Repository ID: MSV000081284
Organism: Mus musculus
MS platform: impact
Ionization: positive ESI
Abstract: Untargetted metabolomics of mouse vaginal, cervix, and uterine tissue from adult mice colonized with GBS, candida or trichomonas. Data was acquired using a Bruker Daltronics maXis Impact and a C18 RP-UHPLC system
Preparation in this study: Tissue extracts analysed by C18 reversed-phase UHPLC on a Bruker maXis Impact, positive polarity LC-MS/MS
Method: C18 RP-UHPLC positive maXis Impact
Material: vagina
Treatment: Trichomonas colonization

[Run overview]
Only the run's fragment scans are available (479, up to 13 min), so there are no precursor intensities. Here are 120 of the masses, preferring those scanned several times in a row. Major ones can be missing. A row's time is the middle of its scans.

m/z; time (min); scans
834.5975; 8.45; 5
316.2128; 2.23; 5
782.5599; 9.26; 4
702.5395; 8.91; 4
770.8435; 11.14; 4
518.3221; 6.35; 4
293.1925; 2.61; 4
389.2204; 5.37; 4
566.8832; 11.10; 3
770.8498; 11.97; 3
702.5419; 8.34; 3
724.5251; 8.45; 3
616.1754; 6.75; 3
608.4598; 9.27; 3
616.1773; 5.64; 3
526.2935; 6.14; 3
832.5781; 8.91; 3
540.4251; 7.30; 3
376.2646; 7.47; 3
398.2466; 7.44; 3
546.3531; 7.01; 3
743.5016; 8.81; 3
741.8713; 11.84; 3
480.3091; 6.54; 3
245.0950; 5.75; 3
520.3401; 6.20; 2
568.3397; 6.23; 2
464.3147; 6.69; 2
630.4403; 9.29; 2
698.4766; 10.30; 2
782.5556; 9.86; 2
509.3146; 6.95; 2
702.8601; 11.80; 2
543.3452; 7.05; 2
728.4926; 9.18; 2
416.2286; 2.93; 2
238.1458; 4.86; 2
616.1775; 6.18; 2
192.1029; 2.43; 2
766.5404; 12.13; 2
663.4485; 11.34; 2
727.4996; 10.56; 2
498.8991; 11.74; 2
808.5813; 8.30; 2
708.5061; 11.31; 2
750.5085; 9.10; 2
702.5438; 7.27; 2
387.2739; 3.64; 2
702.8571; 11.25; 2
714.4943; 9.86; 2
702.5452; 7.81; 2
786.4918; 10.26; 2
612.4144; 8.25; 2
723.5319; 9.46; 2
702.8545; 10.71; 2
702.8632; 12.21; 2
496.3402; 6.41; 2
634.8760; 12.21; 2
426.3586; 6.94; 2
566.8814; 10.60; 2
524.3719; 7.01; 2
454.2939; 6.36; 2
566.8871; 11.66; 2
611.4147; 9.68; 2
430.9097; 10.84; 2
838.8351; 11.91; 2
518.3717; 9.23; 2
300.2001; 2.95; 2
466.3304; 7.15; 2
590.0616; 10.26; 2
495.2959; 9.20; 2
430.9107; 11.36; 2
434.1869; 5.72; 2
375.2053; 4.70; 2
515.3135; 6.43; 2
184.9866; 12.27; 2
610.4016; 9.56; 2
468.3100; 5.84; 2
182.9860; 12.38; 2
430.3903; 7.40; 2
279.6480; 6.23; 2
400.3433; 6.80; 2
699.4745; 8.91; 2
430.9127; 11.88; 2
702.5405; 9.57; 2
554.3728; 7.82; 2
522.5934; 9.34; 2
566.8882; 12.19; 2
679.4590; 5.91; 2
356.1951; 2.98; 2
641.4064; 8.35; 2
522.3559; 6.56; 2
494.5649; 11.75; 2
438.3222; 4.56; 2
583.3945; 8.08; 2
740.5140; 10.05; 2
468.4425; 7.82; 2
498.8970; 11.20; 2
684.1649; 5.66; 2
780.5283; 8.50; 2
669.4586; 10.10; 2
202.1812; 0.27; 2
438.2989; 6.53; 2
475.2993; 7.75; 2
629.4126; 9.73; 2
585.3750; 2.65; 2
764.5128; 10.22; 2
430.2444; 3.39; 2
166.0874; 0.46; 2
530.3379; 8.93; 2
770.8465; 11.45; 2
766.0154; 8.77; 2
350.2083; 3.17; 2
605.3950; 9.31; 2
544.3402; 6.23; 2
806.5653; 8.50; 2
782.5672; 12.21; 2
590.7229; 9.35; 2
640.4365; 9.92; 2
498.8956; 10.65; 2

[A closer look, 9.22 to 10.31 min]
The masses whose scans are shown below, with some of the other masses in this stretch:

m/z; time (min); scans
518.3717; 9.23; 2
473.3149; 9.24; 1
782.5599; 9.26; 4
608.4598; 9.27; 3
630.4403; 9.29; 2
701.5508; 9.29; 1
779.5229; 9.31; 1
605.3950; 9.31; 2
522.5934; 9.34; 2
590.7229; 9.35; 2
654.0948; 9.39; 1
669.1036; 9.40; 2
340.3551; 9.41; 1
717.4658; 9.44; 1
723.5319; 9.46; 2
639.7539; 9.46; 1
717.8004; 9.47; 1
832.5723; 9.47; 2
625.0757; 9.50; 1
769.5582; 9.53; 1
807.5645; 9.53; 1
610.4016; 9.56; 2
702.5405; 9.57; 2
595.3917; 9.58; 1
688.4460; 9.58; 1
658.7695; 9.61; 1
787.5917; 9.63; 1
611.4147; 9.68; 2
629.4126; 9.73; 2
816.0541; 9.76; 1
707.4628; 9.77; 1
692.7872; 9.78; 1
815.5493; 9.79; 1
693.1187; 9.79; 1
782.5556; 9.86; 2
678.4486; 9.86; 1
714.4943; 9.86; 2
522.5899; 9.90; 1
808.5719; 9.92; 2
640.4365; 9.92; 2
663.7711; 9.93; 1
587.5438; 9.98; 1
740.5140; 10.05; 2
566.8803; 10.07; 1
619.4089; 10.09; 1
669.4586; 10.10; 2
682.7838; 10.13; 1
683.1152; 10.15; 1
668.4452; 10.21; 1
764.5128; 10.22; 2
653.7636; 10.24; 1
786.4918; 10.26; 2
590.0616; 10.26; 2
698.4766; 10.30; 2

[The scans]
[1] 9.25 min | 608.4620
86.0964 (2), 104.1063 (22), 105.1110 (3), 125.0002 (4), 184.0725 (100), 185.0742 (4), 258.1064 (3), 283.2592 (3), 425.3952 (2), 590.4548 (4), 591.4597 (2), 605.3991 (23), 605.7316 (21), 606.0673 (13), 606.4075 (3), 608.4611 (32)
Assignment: Composition C32H67NO7P+; not identified further. A better scan would help confirm this.

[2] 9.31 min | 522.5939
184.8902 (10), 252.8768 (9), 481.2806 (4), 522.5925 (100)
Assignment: Likely inorganic or metal-containing ion.

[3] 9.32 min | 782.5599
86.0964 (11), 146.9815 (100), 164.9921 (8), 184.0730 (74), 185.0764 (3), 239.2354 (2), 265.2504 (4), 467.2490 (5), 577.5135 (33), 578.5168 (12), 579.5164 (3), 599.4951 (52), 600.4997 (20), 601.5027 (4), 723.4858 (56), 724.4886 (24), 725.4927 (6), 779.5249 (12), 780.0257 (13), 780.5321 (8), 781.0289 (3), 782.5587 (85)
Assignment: Tentative composition C42H80NNaO8P+. The selected precursor is its M+2 isotope peak.

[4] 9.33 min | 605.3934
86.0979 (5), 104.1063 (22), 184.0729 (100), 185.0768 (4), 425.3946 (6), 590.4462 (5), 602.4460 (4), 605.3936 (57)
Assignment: Tentative composition C30H58N2O8P+. A better scan would help confirm this.

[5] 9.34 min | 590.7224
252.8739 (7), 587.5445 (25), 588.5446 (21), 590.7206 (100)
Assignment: Likely inorganic or metal-containing ion. A better scan would help confirm this.

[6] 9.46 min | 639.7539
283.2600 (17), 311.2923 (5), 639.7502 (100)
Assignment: Likely inorganic or metal-containing ion. A better scan would help confirm this.

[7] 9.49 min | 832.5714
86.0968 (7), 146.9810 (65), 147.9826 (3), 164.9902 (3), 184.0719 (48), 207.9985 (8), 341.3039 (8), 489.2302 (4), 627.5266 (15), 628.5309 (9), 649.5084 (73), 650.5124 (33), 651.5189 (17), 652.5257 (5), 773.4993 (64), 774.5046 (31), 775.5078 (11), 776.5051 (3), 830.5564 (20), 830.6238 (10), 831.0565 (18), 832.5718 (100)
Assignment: Tentative composition C46H82NNaO8P+. The selected precursor is its M+2 isotope peak.

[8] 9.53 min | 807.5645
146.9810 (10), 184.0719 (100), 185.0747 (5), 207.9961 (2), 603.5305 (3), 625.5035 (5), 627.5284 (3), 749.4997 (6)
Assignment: Tentative composition C45H80N2O8P+. This ion alone may not settle the call.

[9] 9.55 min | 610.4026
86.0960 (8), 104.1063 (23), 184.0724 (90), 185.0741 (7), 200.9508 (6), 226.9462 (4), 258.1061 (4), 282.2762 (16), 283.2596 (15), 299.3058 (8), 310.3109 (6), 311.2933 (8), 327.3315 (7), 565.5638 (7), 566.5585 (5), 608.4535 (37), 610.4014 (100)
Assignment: Tentative composition C35H58NNaO4P+. A better scan would help confirm this.

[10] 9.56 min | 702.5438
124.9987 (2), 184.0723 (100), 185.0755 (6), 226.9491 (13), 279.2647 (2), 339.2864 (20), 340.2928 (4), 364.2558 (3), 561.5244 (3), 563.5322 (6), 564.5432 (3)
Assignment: Tentative composition C39H77NO7P+. A better scan would help confirm this.

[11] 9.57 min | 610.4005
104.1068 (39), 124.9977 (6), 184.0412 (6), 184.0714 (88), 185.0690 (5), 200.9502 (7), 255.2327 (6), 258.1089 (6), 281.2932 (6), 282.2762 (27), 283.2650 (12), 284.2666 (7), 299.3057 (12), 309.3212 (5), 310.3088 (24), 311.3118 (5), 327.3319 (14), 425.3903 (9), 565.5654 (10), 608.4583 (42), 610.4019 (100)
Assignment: Tentative composition C35H58NNaO4P+. A better scan would help confirm this.

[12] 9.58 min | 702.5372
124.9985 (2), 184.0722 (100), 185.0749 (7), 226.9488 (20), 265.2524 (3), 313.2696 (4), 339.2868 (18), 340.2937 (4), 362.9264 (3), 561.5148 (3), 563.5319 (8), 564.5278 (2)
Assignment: Tentative composition C39H75NO7P+. The selected precursor is its M+2 isotope peak.

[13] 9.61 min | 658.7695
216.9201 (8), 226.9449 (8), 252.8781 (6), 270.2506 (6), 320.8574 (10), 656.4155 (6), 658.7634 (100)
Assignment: Likely inorganic or metal-containing ion. A better scan would help confirm this.

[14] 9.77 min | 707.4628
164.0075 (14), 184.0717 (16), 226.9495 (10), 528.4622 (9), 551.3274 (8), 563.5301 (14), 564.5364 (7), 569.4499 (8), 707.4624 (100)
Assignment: Tentative composition C35H68N2O10P+.
Fragment ions: 569.4499 C32H62N2O4P+; 707.4624 precursor

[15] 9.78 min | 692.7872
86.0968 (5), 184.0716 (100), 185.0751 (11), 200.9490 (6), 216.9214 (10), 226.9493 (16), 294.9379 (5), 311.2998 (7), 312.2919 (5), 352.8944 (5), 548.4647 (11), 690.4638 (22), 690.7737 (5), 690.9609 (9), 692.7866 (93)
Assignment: Likely inorganic or metal-containing ion. A better scan would help confirm this.

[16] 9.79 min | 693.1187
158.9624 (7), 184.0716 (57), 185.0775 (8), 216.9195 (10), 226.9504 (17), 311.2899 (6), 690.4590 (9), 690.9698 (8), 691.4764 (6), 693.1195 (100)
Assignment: Likely inorganic or metal-containing ion. A better scan would help confirm this.

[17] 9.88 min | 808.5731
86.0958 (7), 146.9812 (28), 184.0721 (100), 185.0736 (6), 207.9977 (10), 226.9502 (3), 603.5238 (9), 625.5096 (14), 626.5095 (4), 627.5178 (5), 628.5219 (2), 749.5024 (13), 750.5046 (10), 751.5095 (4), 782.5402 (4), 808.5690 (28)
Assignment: Tentative composition C46H81NO8P+. The selected precursor is its M+2 isotope peak.

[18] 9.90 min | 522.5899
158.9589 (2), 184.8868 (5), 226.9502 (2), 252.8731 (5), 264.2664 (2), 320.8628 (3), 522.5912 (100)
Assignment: Likely inorganic or metal-containing ion.

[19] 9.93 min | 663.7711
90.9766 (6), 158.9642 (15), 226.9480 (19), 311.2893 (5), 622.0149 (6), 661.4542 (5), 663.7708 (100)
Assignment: Likely inorganic or metal-containing ion. A better scan would help confirm this.

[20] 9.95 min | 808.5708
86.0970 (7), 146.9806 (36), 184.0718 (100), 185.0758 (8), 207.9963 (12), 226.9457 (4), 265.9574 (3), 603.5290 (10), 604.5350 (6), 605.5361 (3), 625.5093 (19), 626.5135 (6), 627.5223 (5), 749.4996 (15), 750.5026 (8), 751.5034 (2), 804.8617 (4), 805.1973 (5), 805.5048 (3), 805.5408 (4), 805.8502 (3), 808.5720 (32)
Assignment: Neutral losses: C3H9N to 749.4996. Low-mass fragments fit 86.0970 C5H12N+. No confident formula. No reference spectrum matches.

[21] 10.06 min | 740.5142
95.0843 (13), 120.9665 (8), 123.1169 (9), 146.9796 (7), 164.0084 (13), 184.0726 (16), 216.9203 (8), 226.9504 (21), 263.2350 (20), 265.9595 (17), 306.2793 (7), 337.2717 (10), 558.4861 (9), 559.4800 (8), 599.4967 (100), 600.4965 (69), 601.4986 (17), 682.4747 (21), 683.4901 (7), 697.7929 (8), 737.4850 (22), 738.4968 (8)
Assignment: Neutral losses: C2H8NO4P to 599.4967. Low-mass fragments fit 123.1169 C9H15+. No confident formula. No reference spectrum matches.

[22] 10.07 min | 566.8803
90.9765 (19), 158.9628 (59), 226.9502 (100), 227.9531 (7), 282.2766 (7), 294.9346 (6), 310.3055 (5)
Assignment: Likely inorganic or metal-containing ion.

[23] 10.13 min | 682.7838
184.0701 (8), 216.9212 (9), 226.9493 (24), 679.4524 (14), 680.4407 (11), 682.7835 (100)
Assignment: Likely inorganic or metal-containing ion. A better scan would help confirm this.

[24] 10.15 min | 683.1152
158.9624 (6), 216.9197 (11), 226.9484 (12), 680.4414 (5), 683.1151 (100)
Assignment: Likely inorganic or metal-containing ion.

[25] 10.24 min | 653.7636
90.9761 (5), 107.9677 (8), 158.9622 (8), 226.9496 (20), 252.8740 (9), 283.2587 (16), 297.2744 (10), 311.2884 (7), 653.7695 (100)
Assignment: Likely inorganic or metal-containing ion. A better scan would help confirm this.

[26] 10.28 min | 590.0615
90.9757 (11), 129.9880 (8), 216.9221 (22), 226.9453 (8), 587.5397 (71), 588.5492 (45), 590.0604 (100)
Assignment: Likely inorganic or metal-containing ion.

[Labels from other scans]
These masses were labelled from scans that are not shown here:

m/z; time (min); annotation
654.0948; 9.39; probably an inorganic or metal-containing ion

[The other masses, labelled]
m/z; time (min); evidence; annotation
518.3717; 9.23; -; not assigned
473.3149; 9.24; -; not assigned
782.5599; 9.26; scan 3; perhaps an isotope peak of C42H80NNaO8P+
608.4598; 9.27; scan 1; probably C32H67NO7P+
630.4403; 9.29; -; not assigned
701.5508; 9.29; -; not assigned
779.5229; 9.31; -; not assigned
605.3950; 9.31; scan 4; tentatively C30H58N2O8P+
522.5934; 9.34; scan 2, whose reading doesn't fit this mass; not assigned
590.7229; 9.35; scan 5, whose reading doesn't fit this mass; not assigned
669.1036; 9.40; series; likely a PEG-type polymer or detergent, one of a series with steps of C2H4O
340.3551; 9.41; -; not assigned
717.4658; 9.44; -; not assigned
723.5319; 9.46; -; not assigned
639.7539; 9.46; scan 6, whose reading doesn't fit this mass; likely a PEG-type polymer or detergent, one of a series with steps of C2H4O
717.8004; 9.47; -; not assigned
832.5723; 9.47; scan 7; perhaps an isotope peak of C46H82NNaO8P+
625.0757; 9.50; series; likely a PEG-type polymer or detergent, one of a series with steps of C2H4O
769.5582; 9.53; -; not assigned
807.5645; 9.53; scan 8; tentatively C45H80N2O8P+
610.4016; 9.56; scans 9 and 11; tentatively C35H58NNaO4P+, in a PEG-type series, so probably a contaminant
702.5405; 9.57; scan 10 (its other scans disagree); tentatively C39H77NO7P+
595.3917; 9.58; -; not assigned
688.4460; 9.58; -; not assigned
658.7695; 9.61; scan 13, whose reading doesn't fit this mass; not assigned
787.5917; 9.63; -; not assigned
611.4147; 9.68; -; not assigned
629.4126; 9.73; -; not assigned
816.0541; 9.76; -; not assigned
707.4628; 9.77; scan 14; tentatively C35H68N2O10P+
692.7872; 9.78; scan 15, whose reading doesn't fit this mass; not assigned
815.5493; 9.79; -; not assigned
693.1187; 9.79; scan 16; probably an inorganic or metal-containing ion
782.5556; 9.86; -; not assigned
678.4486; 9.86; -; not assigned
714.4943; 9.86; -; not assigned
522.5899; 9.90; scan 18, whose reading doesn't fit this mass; not assigned
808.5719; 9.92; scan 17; perhaps an isotope peak of C46H81NO8P+
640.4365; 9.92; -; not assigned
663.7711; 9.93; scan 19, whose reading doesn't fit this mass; not assigned
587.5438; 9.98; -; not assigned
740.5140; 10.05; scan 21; not assigned
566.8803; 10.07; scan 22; probably an inorganic or metal-containing ion
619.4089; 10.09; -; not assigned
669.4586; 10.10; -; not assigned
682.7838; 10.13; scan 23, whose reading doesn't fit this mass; not assigned
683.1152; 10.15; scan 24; probably an inorganic or metal-containing ion
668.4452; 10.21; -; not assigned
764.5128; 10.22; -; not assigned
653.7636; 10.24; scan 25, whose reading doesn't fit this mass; not assigned
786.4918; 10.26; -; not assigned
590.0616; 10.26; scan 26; probably an inorganic or metal-containing ion
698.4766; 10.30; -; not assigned